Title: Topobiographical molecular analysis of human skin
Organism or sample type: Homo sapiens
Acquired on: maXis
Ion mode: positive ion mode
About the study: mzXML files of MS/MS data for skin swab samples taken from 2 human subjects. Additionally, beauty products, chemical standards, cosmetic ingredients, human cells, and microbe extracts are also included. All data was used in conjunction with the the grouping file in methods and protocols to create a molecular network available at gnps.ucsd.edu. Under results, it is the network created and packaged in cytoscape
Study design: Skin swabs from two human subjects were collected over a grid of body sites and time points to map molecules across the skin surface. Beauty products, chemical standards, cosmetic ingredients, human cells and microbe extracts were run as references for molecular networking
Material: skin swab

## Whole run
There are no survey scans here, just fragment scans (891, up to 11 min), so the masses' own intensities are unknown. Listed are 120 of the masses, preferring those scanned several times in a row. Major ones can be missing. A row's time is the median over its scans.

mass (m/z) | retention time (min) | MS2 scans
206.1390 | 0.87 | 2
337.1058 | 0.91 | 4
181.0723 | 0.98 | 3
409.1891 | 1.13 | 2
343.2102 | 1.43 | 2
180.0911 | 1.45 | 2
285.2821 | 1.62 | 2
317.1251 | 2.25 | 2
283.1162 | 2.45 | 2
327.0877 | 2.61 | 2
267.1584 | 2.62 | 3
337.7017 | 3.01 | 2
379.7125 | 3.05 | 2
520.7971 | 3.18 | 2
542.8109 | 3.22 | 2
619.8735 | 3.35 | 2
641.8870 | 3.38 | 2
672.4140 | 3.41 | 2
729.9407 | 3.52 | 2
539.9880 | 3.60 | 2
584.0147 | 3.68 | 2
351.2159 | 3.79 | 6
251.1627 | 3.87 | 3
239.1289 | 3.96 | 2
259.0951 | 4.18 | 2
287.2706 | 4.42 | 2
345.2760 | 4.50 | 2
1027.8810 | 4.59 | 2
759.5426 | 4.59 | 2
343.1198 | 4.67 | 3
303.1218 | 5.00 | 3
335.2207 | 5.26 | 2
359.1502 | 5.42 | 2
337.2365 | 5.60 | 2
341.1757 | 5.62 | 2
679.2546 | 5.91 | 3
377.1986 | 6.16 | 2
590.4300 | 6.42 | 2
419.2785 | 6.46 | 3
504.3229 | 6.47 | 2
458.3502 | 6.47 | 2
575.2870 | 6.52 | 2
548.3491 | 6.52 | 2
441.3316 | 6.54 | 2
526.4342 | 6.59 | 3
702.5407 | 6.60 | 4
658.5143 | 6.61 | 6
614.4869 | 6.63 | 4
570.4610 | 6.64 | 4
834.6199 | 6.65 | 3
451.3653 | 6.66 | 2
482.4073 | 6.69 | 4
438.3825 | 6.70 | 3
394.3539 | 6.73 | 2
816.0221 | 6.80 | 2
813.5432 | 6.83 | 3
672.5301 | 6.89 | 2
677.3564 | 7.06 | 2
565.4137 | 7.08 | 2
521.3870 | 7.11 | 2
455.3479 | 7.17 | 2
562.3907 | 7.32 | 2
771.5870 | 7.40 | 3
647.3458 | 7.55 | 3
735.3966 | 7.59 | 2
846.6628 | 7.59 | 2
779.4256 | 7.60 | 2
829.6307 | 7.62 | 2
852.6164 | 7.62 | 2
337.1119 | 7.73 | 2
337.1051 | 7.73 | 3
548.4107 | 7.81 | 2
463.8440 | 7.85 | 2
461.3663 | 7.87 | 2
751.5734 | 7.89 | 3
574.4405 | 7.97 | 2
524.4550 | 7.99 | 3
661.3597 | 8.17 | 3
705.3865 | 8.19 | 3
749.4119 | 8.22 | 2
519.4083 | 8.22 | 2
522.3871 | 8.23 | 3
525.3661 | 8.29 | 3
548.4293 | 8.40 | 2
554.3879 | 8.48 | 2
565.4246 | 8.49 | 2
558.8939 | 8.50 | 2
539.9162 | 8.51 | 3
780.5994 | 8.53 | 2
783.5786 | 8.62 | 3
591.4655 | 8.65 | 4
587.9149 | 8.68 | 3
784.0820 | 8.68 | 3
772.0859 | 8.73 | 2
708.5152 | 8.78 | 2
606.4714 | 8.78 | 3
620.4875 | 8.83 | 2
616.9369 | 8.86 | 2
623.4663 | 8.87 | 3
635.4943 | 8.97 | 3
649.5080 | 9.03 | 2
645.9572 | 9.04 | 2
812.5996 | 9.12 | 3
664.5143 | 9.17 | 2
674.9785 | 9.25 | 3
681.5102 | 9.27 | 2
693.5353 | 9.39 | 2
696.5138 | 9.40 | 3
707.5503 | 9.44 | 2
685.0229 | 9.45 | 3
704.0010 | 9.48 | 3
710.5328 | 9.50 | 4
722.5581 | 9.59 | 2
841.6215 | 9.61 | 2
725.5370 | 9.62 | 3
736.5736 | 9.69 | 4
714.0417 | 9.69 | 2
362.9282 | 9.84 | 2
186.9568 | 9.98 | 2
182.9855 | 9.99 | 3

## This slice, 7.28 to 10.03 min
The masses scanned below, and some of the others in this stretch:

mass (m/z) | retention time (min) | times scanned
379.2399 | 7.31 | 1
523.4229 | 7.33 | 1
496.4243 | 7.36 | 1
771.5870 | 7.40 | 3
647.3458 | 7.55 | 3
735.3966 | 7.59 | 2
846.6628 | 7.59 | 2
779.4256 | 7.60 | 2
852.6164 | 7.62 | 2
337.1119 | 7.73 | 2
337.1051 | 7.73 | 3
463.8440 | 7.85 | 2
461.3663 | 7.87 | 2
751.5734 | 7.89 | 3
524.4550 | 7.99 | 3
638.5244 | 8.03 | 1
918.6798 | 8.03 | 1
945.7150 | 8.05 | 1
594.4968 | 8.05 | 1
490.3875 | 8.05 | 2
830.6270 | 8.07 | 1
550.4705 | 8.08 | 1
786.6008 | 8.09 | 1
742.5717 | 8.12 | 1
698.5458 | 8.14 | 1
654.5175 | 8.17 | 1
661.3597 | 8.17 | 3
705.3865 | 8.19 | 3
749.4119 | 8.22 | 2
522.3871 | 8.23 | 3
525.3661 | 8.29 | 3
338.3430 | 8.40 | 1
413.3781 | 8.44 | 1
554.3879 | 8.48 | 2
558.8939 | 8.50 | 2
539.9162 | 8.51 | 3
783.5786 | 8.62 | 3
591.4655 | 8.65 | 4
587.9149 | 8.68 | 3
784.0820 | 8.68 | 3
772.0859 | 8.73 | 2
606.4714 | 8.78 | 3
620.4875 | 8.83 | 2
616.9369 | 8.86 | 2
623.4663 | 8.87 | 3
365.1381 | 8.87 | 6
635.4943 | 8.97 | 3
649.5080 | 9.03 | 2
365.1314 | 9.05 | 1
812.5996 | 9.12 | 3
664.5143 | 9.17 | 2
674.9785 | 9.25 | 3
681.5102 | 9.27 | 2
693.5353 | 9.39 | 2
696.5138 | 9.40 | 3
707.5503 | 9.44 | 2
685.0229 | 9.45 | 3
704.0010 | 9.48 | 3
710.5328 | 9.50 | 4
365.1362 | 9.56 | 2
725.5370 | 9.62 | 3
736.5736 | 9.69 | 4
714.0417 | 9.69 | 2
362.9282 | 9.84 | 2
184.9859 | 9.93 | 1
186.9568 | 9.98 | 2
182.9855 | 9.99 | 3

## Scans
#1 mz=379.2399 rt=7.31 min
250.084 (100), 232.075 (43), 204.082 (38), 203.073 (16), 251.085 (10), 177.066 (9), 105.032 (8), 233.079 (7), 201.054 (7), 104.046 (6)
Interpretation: Tentatively Octocrylene, CCCCC(CC)COC(=O)C(C#N)=C(c1ccccc1)c1ccccc1 (C24H27NO2, [M+NH4]+). Confidence 0.53. Class: Benzene and substituted derivatives.
Annotated peaks: 250.084: C16H12NO2+; 204.082: C15H10N+; 177.066: C9H9N2O2+; 105.032: C7H5O+
Possible structures for C24H27NO2 [M+NH4]+ (probability): Octocrylene, CCCCC(CC)COC(=O)C(C#N)=C(c1ccccc1)c1ccccc1: 0.53; something else: 0.47

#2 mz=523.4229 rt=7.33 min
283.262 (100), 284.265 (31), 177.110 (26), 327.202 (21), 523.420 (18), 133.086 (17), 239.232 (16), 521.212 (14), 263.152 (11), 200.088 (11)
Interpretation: Likely formula C28H58O8 ([M+H]+, ion C28H59O8+). Confidence 0.86. Class: Organooxygen compounds. This scan alone may not settle the call.
Annotated peaks: 523.420: precursor; 327.202: C14H31O8+; 283.262: C18H35O2+
Possible structures for C28H58O8 [M+H]+ (probability): CCCCCCCCCCCCCCOCCOCCOCCOCCOCCOCCOCCO: 0.36; something else: 0.64

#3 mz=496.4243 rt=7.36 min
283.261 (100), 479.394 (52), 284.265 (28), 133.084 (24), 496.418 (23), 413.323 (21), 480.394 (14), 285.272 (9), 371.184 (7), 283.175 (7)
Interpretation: Tentative composition C26H58NO7+. This scan alone may not settle the call.

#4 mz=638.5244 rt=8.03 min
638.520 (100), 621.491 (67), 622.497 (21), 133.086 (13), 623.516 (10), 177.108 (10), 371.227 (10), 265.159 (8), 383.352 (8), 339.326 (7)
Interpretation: Likely formula C34H68O9 ([M+NH4]+, ion C34H72NO9+). This scan alone may not settle the call. Confidence 0.72.
Annotated peaks: 638.520: precursor; 621.491: C34H69O9+ loss of NH3; 371.227: C16H35O9+; 339.326: C22H43O2+; 265.159: C19H21O+
Possible structures for C34H68O9 [M+NH4]+ (probability): CCCCCCCCC=CCCCCCCCCOCCOCCOCCOCCOCCOCCOCCOCCO: 0.29; something else: 0.71

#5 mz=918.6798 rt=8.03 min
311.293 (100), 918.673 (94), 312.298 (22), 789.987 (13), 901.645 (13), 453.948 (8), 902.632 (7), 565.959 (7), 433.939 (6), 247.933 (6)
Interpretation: Likely formula C46H92O16 ([M+NH4]+, ion C46H96NO16+). This scan alone may not settle the call. Confidence 0.70.
Annotated peaks: 918.673: precursor; 902.632: C45H92NO16+ loss of CH4; 901.645: C46H93O16+ loss of NH3; 311.293: C20H39O2+
Possible structures for C46H92O16 [M+NH4]+ (probability): CCCCCCCCCCCCCCCCCC(=O)OCCOCCOCCOCCOCCOCCOCCOCCOCCOCCOCCOCCOCCOCCO: 0.34; something else: 0.66

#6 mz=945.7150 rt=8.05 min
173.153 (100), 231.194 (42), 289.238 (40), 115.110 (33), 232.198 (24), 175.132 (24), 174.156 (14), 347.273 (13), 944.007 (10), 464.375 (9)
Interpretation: Tentative composition C49H101O16+. Confidence 0.53.
Annotated peaks: 347.273: C26H35+; 289.238: C16H33O4+; 231.194: C13H27O3+; 175.132: C9H19O3+; 173.153: C10H21O2+; 115.110: C7H15O+
Possible structures for C49H100O16 [M+H]+ (probability): CCCCOC(C)COC(C)COC(C)COC(C)COC(C)COC(C)COC(C)COC(C)COC(C)COC(C)COC(C)COC(C)COC(C)COC(C)COC(C)CO: 0.11; CCCCOCC(C)OCC(C)OCC(C)OCC(C)OCC(C)OCC(C)OCC(C)OCC(C)OCC(C)OCC(C)OCC(C)OCC(C)OCC(C)OCC(C)OCC(C)O (in silico): 0.07; CC(C)COC(C)COC(C)COC(C)COC(C)COC(C)COC(C)COC(C)COC(C)COC(C)COC(C)COC(C)COC(C)COC(C)COC(C)COC(C)CO: 0.06; something else: 0.76

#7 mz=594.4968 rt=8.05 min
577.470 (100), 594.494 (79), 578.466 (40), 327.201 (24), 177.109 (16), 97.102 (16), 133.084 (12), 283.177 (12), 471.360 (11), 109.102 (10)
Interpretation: Tentatively CCCCCCCCC=CCCCCCCCCOCCOCCOCCOCCOCCOCCOCCO or a related isomer (C32H64O8, [M+NH4]+). This scan alone may not settle the call. Confidence 0.50.
Annotated peaks: 594.494: precursor; 577.470: C32H65O8+ loss of NH3; 327.201: C14H31O8+; 109.102: C8H13+; 97.102: C7H13+

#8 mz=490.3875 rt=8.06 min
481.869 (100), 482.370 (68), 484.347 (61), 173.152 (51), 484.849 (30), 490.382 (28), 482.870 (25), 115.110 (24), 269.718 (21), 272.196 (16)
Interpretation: Tentative composition C30H52NO4+. This scan alone may not settle the call. Some main peaks are unassigned, so the spectrum may be mixed.

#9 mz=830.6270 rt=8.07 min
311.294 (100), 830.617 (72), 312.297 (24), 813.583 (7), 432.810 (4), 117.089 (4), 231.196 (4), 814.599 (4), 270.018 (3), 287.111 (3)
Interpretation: Tentatively CCCCCCCCCCCCCCCCCC(=O)OCCOCCOCCOCCOCCOCCOCCOCCOCCOCCOCCOCCO or a related isomer (C42H84O14, [M+NH4]+). Confidence 0.61. Class: Fatty Acyls. This scan alone may not settle the call.
Annotated peaks: 830.617: precursor; 813.583: C42H85O14+ loss of NH3; 311.294: C20H39O2+

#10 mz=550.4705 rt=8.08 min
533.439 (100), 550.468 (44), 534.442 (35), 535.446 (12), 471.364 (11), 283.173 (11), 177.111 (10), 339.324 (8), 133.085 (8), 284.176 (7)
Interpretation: Tentatively CCCCCCCCC=CCCCCCCCCOCCOCCOCCOCCOCCOCCO or a related isomer (C30H60O7, [M+NH4]+). Confidence 0.52.
Annotated peaks: 550.468: precursor; 533.439: C30H61O7+ loss of NH3; 283.173: C12H27O7+

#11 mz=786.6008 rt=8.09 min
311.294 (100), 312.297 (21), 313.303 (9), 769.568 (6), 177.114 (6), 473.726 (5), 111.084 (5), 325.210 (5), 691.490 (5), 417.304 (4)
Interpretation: Likely formula C40H80O13 ([M+NH4]+, ion C40H84NO13+). This scan alone may not settle the call. Confidence 0.72.
Annotated peaks: 769.568: C40H81O13+ loss of NH3; 691.490: C37H71O11+; 311.294: C20H39O2+
Possible structures for C40H80O13 [M+NH4]+ (probability): CCCCCCCCCCCCCCCCCC(=O)OCCOCCOCCOCCOCCOCCOCCOCCOCCOCCOCCO: 0.33; something else: 0.67

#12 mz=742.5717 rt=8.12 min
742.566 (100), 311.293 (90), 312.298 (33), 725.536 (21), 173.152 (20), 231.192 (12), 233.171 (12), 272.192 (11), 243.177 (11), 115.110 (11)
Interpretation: Likely formula C38H76O12 ([M+NH4]+, ion C38H80NO12+). This scan alone may not settle the call. Confidence 0.76.
Annotated peaks: 742.566: precursor; 725.536: C38H77O12+ loss of NH3; 311.293: C20H39O2+; 231.192: C13H27O3+; 173.152: C10H21O2+; 115.110: C7H15O+
Possible structures for C38H76O12 [M+NH4]+ (probability): CCCCCCCCCCCCCCCCCC(=O)OCCOCCOCCOCCOCCOCCOCCOCCOCCOCCO: 0.48; something else: 0.52

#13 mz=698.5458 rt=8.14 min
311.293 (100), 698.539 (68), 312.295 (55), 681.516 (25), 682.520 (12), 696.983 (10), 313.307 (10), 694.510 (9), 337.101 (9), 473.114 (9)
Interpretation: Tentative composition C36H76NO11+. Confidence 0.65.
Annotated peaks: 698.539: precursor; 681.516: C36H73O11+ loss of NH3; 313.307: C20H41O2+; 311.293: C20H39O2+
Possible structures for C36H72O11 [M+NH4]+ (probability): CCCCCCCCCCCCCCCCCC(=O)OCCOCCOCCOCCOCCOCCOCCOCCOCCO: 0.44; something else: 0.56

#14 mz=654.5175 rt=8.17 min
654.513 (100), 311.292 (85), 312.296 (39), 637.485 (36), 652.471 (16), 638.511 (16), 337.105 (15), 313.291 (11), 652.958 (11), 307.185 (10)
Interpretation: [M+NH4]+ of C34H68O10; probably CCCCCCCCCCCCCCCCCC(=O)OCCOCCOCCOCCOCCOCCOCCOCCO or a near isomer. Confidence 0.70.
Annotated peaks: 654.513: precursor; 637.485: C34H69O10+ loss of NH3; 311.292: C20H39O2+; 307.185: C18H27O4+

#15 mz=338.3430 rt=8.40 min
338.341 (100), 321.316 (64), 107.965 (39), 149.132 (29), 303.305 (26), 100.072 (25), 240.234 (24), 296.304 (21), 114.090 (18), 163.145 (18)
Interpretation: Tentative composition C22H44NO+.

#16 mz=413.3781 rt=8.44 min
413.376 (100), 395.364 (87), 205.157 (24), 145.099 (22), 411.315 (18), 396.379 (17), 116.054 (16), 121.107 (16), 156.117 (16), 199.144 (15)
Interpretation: Tentative composition C29H49O+.

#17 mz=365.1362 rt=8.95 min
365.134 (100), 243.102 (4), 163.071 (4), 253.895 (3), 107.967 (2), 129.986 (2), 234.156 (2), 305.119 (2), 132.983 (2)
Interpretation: Tentative composition C20H22NaO5+. This scan alone may not settle the call. Confidence 0.87.
Annotated peaks: 365.134: precursor; 305.119: C20H17O3+; 243.102: C15H15O3+; 163.071: C8H12NaO2+

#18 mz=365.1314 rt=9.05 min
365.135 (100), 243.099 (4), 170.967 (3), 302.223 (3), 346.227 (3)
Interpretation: Tentative composition C20H22NaO5+. This scan alone may not settle the call.

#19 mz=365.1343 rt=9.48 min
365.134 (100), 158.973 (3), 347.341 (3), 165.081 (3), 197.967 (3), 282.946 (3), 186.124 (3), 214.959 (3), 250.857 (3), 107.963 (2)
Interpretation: Tentative composition C20H22NaO5+. This scan alone may not settle the call.

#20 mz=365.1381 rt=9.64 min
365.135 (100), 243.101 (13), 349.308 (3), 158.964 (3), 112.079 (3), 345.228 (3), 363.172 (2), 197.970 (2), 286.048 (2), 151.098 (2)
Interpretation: Tentative composition C20H22NaO5+. Another ion of the same compound would help confirm this.

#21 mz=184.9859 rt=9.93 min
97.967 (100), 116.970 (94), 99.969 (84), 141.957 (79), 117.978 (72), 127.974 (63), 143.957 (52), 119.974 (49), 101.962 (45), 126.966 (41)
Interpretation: Reads as inorganic or metal-containing ion. This scan alone may not settle the call. Confidence 0.76.

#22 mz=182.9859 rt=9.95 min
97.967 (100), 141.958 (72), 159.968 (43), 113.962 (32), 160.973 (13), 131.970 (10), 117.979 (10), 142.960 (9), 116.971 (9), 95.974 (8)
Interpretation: Reads as inorganic or metal-containing ion. Confidence 0.80.

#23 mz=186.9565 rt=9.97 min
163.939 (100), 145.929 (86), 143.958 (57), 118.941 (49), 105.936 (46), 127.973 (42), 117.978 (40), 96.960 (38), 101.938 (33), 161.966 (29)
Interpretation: Reads as inorganic or metal-containing ion. This scan alone may not settle the call. Confidence 0.52.

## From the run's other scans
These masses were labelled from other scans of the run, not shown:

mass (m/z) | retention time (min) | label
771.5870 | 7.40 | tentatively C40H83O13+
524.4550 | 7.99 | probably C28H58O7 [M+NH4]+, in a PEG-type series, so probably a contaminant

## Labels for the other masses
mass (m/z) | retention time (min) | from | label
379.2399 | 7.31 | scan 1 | tentatively Octocrylene, C24H27NO2 [M+NH4]+, usually a lab contaminant
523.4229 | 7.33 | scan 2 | probably C28H58O8 [M+H]+
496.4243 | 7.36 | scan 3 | tentatively C26H58NO7+
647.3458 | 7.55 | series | probably an ethoxylated polymer, in a series 44.026 Da apart in neutral mass
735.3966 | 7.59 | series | probably an ethoxylated polymer, in a series 44.026 Da apart in neutral mass
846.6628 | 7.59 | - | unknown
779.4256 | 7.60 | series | probably an ethoxylated polymer, in a series 44.026 Da apart in neutral mass
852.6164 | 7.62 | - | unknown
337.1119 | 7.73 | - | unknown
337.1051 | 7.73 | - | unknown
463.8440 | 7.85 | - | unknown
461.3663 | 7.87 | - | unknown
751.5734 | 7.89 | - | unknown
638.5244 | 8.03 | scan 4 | probably C34H68O9 [M+NH4]+
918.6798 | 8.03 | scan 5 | probably C46H92O16 [M+NH4]+
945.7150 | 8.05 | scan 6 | tentatively C49H101O16+
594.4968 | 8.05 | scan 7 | tentatively CCCCCCCCC=CCCCCCCCCOCCOCCOCCOCCOCCOCCOCCO or an isomer, C32H64O8 [M+NH4]+, usually a lab contaminant
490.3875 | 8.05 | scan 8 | tentatively C30H52NO4+ (the spectrum may be mixed)
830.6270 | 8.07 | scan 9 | tentatively CCCCCCCCCCCCCCCCCC(=O)OCCOCCOCCOCCOCCOCCOCCOCCOCCOCCOCCOCCO or an isomer, C42H84O14 [M+NH4]+, usually a lab contaminant
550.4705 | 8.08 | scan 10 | tentatively CCCCCCCCC=CCCCCCCCCOCCOCCOCCOCCOCCOCCO or an isomer, C30H60O7 [M+NH4]+, usually a lab contaminant
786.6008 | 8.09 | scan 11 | probably C40H80O13 [M+NH4]+
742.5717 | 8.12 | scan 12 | probably C38H76O12 [M+NH4]+
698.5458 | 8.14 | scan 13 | tentatively C36H76NO11+
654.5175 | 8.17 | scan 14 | likely CCCCCCCCCCCCCCCCCC(=O)OCCOCCOCCOCCOCCOCCOCCOCCO or an isomer, C34H68O10 [M+NH4]+, usually a lab contaminant
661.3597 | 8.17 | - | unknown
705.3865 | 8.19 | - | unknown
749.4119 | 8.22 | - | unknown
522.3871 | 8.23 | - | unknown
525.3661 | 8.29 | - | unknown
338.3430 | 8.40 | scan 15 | tentatively C22H44NO+
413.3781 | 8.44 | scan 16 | tentatively C29H49O+
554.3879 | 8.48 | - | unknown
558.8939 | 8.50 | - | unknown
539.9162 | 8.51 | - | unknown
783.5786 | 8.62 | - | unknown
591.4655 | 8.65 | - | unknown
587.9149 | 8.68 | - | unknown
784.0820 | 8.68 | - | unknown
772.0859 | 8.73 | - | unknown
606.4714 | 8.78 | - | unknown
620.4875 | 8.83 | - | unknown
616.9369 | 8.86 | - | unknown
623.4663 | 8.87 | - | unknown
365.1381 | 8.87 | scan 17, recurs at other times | tentatively C20H22NaO5+ (perhaps background, or a peak's tail)
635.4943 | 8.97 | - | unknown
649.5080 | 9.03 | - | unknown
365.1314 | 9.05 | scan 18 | tentatively C20H22NaO5+
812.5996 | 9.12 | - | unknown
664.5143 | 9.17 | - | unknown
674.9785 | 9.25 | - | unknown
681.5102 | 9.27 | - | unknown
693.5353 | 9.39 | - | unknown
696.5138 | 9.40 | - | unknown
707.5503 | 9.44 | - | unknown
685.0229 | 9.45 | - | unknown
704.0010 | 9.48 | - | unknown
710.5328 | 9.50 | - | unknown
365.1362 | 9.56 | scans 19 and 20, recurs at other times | tentatively C20H22NaO5+ (perhaps background, or a peak's tail)
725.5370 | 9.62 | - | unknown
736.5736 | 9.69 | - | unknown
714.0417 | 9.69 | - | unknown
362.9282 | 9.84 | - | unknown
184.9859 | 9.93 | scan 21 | probably an inorganic or metal-containing ion
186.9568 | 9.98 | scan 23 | probably an inorganic or metal-containing ion
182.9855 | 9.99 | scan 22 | probably an inorganic or metal-containing ion